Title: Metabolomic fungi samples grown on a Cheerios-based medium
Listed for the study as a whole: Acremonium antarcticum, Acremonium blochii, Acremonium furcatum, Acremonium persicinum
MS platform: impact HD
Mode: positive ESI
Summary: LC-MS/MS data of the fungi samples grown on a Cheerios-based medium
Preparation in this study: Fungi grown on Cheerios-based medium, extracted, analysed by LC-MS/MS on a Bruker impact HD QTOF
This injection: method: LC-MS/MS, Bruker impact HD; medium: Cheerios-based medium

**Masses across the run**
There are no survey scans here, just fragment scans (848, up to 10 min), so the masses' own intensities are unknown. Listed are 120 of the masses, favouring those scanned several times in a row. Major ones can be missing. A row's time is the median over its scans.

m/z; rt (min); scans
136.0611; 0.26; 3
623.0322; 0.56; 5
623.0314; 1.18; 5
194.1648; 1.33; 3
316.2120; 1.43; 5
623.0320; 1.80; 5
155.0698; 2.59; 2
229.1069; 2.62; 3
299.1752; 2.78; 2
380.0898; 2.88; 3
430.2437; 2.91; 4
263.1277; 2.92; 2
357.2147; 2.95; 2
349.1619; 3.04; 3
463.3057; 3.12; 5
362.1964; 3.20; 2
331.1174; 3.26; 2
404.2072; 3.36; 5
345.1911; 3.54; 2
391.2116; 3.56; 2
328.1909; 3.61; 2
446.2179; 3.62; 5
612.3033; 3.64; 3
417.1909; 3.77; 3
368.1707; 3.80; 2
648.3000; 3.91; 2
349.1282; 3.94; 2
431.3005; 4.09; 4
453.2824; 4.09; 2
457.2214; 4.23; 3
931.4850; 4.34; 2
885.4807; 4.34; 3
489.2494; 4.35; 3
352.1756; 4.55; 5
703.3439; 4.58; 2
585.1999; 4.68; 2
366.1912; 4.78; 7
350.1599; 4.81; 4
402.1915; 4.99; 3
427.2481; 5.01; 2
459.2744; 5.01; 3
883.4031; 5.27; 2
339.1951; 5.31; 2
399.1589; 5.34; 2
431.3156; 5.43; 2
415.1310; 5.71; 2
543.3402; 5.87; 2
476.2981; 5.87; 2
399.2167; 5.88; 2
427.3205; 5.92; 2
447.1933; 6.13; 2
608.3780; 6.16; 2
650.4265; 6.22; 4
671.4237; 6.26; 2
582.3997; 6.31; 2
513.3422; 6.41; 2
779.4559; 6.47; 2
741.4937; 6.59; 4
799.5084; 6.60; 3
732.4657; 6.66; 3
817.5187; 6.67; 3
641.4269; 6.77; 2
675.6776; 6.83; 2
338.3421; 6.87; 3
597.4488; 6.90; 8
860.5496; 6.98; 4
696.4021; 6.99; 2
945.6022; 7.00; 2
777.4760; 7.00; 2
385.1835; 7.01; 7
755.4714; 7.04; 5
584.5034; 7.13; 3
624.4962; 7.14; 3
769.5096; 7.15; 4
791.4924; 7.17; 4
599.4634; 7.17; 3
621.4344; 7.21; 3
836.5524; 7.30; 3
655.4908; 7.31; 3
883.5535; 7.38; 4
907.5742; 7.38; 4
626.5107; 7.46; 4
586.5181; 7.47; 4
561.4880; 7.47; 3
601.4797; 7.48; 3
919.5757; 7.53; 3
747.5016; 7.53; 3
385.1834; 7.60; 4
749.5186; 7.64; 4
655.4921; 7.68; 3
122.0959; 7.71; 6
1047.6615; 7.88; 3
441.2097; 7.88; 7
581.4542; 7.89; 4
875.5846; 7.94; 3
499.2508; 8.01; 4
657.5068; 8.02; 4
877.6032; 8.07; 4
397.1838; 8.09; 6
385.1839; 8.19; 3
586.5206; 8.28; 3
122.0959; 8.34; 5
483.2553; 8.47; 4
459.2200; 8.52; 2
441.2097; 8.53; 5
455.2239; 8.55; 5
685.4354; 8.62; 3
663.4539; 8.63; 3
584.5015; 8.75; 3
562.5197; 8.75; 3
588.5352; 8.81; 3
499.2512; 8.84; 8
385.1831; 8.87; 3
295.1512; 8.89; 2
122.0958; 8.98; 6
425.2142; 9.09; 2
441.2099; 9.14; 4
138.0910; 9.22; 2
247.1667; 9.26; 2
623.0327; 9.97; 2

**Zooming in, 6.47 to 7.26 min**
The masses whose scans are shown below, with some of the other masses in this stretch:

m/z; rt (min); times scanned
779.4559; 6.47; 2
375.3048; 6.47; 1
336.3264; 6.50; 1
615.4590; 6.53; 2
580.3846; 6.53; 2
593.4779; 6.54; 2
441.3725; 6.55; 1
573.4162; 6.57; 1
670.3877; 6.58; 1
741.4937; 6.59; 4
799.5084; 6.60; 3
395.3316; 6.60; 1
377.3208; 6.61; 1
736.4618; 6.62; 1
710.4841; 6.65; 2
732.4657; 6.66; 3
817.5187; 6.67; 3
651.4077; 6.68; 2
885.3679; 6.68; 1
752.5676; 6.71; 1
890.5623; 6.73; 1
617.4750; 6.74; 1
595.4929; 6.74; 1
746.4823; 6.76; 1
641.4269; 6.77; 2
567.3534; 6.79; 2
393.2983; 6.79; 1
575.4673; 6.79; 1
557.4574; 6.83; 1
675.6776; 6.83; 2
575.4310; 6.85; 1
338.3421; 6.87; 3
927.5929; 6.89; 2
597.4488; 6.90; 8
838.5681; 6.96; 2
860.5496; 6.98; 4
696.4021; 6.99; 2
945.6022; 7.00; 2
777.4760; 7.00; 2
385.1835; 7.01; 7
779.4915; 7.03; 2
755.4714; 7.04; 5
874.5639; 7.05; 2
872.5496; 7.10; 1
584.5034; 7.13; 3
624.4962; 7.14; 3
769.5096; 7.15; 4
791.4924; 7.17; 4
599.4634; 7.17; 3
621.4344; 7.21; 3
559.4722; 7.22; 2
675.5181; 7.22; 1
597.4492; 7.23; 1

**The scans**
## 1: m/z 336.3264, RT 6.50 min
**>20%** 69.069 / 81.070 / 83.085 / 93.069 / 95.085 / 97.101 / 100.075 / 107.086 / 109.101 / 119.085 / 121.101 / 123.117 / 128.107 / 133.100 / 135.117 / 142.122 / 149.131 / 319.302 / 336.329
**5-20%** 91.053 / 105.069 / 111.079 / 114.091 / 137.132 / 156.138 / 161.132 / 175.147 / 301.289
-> Likely formula C22H41NO ([M+H]+, ion C22H42NO+).
Peak formulas, by exact mass: 69.069: C5H9+; 81.070: C6H9+; 83.085: C6H11+; 91.053: C7H7+; 93.069: C7H9+; 95.085: C7H11+; 97.101: C7H13+; 100.075: C5H10NO+; 105.069: C8H9+; 107.086: C8H11+; 109.101: C8H13+; 111.079: C7H11O+; 114.091: C6H12NO+; 119.085: C9H11+; 121.101: C9H13+; 123.117: C9H15+; 128.107: C7H14NO+; 133.100: C10H13+; 135.117: C10H15+; 137.132: C10H17+ loss of C12H25NO; 142.122: C8H16NO+ loss of C14H26; 149.131: C11H17+ loss of C11H25NO; 156.138: C9H18NO+ loss of C13H24; 161.132: C12H17+; 175.147: C13H19+; 301.289: C22H37+ loss of H2O + NH3

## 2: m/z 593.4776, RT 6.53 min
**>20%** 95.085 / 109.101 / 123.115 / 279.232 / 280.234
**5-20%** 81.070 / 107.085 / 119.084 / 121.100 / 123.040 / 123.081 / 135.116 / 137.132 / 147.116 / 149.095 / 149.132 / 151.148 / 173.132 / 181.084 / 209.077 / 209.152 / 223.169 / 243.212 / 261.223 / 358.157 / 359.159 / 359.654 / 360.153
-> The ion is C36H65O6+. A better scan would help confirm this.

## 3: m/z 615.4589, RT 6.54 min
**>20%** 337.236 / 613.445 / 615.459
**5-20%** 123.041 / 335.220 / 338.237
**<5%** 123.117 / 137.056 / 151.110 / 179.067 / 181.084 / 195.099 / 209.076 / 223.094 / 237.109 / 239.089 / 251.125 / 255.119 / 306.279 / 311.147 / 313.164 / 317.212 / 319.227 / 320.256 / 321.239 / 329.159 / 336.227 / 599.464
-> Tentative composition C36H64NaO6+. A better scan would help confirm this.
Peak formulas, by exact mass: 123.041: C5H8NaO2+; 123.117: C9H15+; 137.056: C6H10NaO2+; 151.110: C8H16NaO+; 179.067: C8H12NaO3+; 223.094: C10H16NaO4+; 237.109: C11H18NaO4+; 239.089: C10H16NaO5+; 251.125: C12H20NaO4+; 255.119: C11H20NaO5+; 311.147: C16H23O6+; 313.164: C16H25O6+; 319.227: C20H31O3+; 321.239: C18H34NaO3+; 335.220: C20H31O4+; 337.236: C20H33O4+; 615.459: C36H64NaO6+ precursor

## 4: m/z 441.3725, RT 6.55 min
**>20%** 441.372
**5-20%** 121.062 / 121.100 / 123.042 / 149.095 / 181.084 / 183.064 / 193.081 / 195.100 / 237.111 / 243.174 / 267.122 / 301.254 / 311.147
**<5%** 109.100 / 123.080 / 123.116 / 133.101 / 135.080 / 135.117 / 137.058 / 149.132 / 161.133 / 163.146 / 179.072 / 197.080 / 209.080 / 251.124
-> Tentative composition C30H49O2+.

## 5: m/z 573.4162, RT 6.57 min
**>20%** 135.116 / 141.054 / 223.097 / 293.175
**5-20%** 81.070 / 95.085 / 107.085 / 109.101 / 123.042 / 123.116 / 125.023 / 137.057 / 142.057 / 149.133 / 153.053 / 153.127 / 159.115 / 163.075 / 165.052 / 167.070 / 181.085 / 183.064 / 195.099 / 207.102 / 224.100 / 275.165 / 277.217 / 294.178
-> Fragments with one fitting formula: 167.070 C9H11O3+, 153.127 C10H17O+, 149.133 C11H17+, 141.054 C7H9O3+, 135.116 C10H15+, 125.023 C6H5O3+, 123.116 C9H15+, 109.101 C8H13+, 107.085 C8H11+, 95.085 C7H11+, 81.070 C6H9+.

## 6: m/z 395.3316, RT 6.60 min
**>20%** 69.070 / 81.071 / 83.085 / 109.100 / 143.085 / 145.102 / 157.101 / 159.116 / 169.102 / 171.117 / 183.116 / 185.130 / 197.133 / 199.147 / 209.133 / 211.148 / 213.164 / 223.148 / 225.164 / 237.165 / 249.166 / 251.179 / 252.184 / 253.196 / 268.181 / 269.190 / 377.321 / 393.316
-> The ion is C28H43O+. Class: Steroids and steroid derivatives.
Peak formulas, by exact mass: 69.070: C5H9+; 83.085: C6H11+; 143.085: C11H11+; 157.101: C12H13+; 159.116: C12H15+; 171.117: C13H15+; 183.116: C14H15+; 199.147: C15H19+ loss of C13H24O; 209.133: C16H17+ loss of C12H26O; 211.148: C16H19+ loss of C12H24O; 213.164: C16H21+ loss of C12H22O; 225.164: C17H21+ loss of C11H22O; 251.179: C19H23+ loss of C9H20O; 268.181: C19H24O+•; 269.190: C19H25O+ loss of C9H18
Possible structures (probability): 0.16 Cerevisterol, CC(C)C(C)C=CC(C)C1CCC2C3=CC(O)C4(O)CC(O)CCC4(C)C3CCC21C as [M+H-2H2O]+; 0.14 ergosta-5,7,22,24(28)-tetraen-3beta-ol, C=C(C=CC(C)C1CCC2C3=CC=C4CC(O)CCC4(C)C3CCC21C)C(C)C as [M+H]+; 0.06 2beta,3beta,12alpha-trihydroxyergosta-7,22-diene, CC(C)C(C)C=CC(C)C1CCC2C3=CCC4CC(O)C(O)CC4(C)C3CC(O)C21C as [M+H-2H2O]+; 0.64 something else

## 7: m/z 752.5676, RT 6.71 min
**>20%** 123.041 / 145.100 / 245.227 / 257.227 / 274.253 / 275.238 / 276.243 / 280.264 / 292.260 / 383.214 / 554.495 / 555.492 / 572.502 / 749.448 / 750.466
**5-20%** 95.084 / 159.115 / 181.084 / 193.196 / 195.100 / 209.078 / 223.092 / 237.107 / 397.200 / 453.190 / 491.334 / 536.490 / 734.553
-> Tentative composition C43H78NO9+.

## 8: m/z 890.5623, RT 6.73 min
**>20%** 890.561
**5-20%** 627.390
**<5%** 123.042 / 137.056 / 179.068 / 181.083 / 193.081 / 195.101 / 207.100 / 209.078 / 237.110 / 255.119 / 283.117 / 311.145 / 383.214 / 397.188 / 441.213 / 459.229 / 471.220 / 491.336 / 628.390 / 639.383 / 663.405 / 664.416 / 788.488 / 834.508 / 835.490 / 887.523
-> Not annotated.

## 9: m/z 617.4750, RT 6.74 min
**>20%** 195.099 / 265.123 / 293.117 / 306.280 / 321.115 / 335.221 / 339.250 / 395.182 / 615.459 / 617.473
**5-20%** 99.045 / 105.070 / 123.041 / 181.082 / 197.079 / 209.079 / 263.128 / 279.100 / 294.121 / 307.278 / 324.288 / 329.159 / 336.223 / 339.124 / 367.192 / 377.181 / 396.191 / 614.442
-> Not annotated.

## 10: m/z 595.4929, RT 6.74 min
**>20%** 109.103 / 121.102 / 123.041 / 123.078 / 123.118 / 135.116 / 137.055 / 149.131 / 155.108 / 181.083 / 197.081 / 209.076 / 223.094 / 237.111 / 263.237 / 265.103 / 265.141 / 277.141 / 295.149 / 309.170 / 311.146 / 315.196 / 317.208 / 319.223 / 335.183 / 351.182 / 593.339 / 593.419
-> Fragments with one fitting formula: 149.131 C11H17+, 135.116 C10H15+.

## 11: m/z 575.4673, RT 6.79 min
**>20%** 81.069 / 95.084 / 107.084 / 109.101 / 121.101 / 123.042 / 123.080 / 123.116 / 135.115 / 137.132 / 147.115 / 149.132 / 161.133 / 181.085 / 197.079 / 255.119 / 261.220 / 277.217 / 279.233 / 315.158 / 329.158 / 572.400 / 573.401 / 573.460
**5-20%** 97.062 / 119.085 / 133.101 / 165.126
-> Tentative composition C36H63O5+. This ion alone may not settle the call.
Peak formulas, by exact mass: 81.069: C6H9+; 95.084: C7H11+; 107.084: C8H11+; 109.101: C8H13+; 119.085: C9H11+; 121.101: C9H13+; 123.080: C8H11O+; 123.116: C9H15+; 133.101: C10H13+; 137.132: C10H17+; 147.115: C11H15+; 149.132: C11H17+; 161.133: C12H17+; 165.126: C11H17O+; 181.085: C10H13O3+; 197.079: C10H13O4+; 261.220: C18H29O+

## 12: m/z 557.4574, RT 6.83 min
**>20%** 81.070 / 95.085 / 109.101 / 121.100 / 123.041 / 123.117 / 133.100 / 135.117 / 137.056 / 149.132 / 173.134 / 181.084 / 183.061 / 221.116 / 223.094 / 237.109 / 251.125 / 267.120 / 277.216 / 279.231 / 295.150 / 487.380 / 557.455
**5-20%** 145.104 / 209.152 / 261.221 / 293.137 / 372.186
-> Tentative composition C36H61O4+.

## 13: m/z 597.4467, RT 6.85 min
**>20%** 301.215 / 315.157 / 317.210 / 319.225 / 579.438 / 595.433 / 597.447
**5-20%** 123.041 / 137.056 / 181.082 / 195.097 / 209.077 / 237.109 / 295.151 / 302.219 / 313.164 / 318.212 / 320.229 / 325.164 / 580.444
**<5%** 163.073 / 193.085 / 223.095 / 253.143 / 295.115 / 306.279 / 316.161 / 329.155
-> Tentative composition C36H62NaO5+.
Peak formulas, by exact mass: 123.041: C5H8NaO2+; 137.056: C6H10NaO2+; 163.073: C8H12NaO2+; 181.082: C8H14NaO3+; 193.085: C11H13O3+; 209.077: C9H14NaO4+; 237.109: C11H18NaO4+; 301.215: C20H29O2+; 317.210: C20H29O3+; 319.225: C20H31O3+; 579.438: C36H60NaO4+ loss of H2O; 597.447: C36H62NaO5+ precursor

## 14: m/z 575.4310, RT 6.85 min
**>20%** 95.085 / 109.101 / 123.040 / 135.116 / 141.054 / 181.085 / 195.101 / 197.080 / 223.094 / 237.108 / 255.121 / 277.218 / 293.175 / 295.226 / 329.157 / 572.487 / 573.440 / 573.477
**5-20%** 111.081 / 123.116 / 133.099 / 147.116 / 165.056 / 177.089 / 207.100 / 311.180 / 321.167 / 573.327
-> Tentative composition C35H59O6+.

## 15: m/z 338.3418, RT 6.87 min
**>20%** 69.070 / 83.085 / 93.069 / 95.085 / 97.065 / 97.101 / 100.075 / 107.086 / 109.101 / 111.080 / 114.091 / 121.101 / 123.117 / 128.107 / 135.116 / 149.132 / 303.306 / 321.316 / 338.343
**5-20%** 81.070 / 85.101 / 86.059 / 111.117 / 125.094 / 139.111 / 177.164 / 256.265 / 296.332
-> C22H43NO, seen as [M+H]+: FA 22:1 amide. Double-bond position and branching are not determined. Belongs to fatty acid amide.
Peak formulas, by exact mass: 69.070: C5H9+; 81.070: C6H9+; 83.085: C6H11+; 85.101: C6H13+; 86.059: C4H8NO+; 93.069: C7H9+; 95.085: C7H11+; 97.101: C7H13+; 100.075: C5H10NO+; 107.086: C8H11+; 109.101: C8H13+; 111.080: C7H11O+; 111.117: C8H15+; 114.091: C6H12NO+; 121.101: C9H13+; 123.117: C9H15+; 128.107: C7H14NO+; 135.116: C10H15+; 139.111: C9H15O+ loss of C13H29N; 149.132: C11H17+; 177.164: C13H21+; 338.343: C22H44NO+ precursor

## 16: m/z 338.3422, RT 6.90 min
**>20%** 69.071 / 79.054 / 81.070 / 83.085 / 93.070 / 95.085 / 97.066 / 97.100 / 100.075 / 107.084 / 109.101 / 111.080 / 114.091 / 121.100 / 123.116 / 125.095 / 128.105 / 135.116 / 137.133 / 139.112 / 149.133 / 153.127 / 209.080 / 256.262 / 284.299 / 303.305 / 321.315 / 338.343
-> [M+H]+ of C22H43NO. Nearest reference: FA 22:1 amide; the fit is partial. Compound class: fatty acid amide.
Peak formulas, by exact mass: 81.070: C6H9+; 83.085: C6H11+; 93.070: C7H9+; 95.085: C7H11+; 97.100: C7H13+; 100.075: C5H10NO+; 107.084: C8H11+; 109.101: C8H13+; 111.080: C7H11O+; 114.091: C6H12NO+; 121.100: C9H13+; 123.116: C9H15+; 125.095: C8H13O+; 135.116: C10H15+; 137.133: C10H17+; 139.112: C9H15O+ loss of C13H29N; 149.133: C11H17+; 153.127: C10H17O+ loss of C12H27N; 321.315: C22H41O+ loss of NH3; 338.343: C22H44NO+ precursor

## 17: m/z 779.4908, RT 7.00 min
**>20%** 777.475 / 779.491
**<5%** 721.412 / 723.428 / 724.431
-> Tentative composition C43H71O12+. This ion alone may not settle the call.

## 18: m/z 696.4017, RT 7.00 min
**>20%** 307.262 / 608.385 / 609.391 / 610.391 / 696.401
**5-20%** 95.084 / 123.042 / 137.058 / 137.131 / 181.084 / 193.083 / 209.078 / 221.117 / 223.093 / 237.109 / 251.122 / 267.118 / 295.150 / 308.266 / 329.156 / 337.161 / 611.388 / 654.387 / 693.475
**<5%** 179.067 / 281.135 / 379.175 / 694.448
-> Fragments with one fitting formula: 137.131 C10H17+, 95.084 C7H11+.

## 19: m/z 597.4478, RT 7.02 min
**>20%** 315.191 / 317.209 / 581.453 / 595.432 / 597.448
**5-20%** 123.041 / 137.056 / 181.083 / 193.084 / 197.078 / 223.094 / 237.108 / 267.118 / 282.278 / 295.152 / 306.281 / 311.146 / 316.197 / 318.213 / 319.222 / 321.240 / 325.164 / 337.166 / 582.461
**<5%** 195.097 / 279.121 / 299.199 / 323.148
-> Tentative composition C36H62NaO5+.

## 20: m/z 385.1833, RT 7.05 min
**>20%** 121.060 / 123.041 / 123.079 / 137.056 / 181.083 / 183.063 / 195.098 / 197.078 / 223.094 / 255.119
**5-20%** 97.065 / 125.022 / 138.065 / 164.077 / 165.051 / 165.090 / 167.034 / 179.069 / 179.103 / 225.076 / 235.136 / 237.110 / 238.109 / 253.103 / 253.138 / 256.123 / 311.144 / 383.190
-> Tentative composition C17H30NaO8+.
Peak formulas, by exact mass: 97.065: C6H9O+; 123.041: C5H8NaO2+; 137.056: C6H10NaO2+; 165.051: C7H10NaO3+; 165.090: C10H13O2+; 179.069: C10H11O3+; 179.103: C9H16NaO2+; 181.083: C8H14NaO3+; 195.098: C9H16NaO3+ loss of C8H14O5; 197.078: C8H14NaO4+ loss of C9H16O4; 223.094: C10H16NaO4+ loss of C7H14O4; 253.103: C11H18NaO5+ loss of C6H12O3; 255.119: C11H20NaO5+ loss of C6H10O3; 311.144: C14H24NaO6+ loss of C3H6O2

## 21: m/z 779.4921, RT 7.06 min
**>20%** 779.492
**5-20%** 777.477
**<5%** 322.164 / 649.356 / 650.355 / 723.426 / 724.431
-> Tentative composition C43H71O12+. This ion alone may not settle the call.

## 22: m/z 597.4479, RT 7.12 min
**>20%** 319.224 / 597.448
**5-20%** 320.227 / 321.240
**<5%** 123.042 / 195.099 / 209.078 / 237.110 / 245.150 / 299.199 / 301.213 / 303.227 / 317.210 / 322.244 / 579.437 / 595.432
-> Tentative composition C36H62NaO5+.
Peak formulas, by exact mass: 123.042: C5H8NaO2+; 245.150: C14H22NaO2+; 299.199: C20H27O2+; 301.213: C18H30NaO2+; 317.210: C20H29O3+; 319.224: C18H32NaO3+; 597.448: C36H62NaO5+ precursor
Possible structures for C36H62O5 [M+Na]+ (probability): 0.10 CCC=CCC=CCC(O)CCCCCCCCC(=O)OC(CC=CCC=CCC)CCCCCCCCC(=O)O; 0.90 something else

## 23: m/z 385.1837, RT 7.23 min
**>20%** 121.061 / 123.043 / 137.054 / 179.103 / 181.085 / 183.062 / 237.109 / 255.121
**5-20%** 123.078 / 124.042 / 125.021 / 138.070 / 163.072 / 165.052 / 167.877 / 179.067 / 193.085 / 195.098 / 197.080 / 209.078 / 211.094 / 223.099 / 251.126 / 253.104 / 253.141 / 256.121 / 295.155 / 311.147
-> Tentative composition C17H30NaO8+.
Peak formulas, by exact mass: 121.061: C6H10NaO+; 123.078: C6H12NaO+; 125.021: C4H6NaO3+; 163.072: C8H12NaO2+; 165.052: C7H10NaO3+; 179.067: C8H12NaO3+; 179.103: C9H16NaO2+; 181.085: C10H13O3+; 183.062: C7H12NaO4+; 193.085: C11H13O3+; 195.098: C9H16NaO3+ loss of C8H14O5; 197.080: C10H13O4+; 209.078: C9H14NaO4+ loss of C8H16O4; 211.094: C9H16NaO4+ loss of C8H14O4; 237.109: C11H18NaO4+ loss of C6H12O4; 251.126: C14H19O4+; 253.104: C11H18NaO5+ loss of C6H12O3; 253.141: C14H21O4+; 255.121: C13H19O5+; 311.147: C16H23O6+

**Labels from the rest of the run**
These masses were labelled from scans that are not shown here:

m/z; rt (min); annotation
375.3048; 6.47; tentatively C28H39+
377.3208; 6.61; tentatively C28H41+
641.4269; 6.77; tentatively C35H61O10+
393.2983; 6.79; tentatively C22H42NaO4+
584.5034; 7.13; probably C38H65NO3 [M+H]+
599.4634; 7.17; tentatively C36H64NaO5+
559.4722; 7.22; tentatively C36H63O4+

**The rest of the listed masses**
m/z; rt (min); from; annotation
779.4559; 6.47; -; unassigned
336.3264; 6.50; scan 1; probably C22H41NO [M+H]+
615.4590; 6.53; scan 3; tentatively C36H64NaO6+
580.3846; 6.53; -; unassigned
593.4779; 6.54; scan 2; probably C36H65O6+
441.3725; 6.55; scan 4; tentatively C30H49O2+
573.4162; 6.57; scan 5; unassigned
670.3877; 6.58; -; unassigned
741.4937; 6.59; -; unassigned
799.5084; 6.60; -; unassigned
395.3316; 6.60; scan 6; C28H43O+
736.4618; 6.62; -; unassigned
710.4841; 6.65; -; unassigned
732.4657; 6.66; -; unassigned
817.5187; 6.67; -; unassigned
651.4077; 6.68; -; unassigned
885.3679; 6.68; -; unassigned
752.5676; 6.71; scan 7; tentatively C43H78NO9+
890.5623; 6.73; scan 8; unassigned
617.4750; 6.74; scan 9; unassigned
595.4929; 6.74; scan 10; unassigned
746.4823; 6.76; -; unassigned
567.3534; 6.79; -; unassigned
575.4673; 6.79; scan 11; tentatively C36H63O5+
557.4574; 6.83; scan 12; tentatively C36H61O4+
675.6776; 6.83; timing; probably [2M+H]+ of the molecule that gives 338.3421 (putatively FA 22:1 amide), usually a lab contaminant
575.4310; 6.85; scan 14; tentatively C35H59O6+
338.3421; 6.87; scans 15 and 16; putatively FA 22:1 amide, C22H43NO [M+H]+, usually a lab contaminant
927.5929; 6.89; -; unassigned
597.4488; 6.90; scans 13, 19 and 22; tentatively C36H62NaO5+
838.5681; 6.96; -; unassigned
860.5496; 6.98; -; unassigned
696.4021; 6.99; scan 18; unassigned
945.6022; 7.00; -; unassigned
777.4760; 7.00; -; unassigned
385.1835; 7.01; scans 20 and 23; tentatively C17H30NaO8+
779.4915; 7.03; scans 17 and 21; tentatively C43H71O12+
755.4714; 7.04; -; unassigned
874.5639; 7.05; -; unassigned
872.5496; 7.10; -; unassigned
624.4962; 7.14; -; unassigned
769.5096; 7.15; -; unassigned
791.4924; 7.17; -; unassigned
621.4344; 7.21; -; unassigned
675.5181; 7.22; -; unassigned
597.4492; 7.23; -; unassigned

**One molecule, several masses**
- At 6.87 min, 2 masses probably come from one molecule, putatively FA 22:1 amide (C22H43NO), usually a lab contaminant: 338.3421 [M+H]+ and 675.6776 [2M+H]+.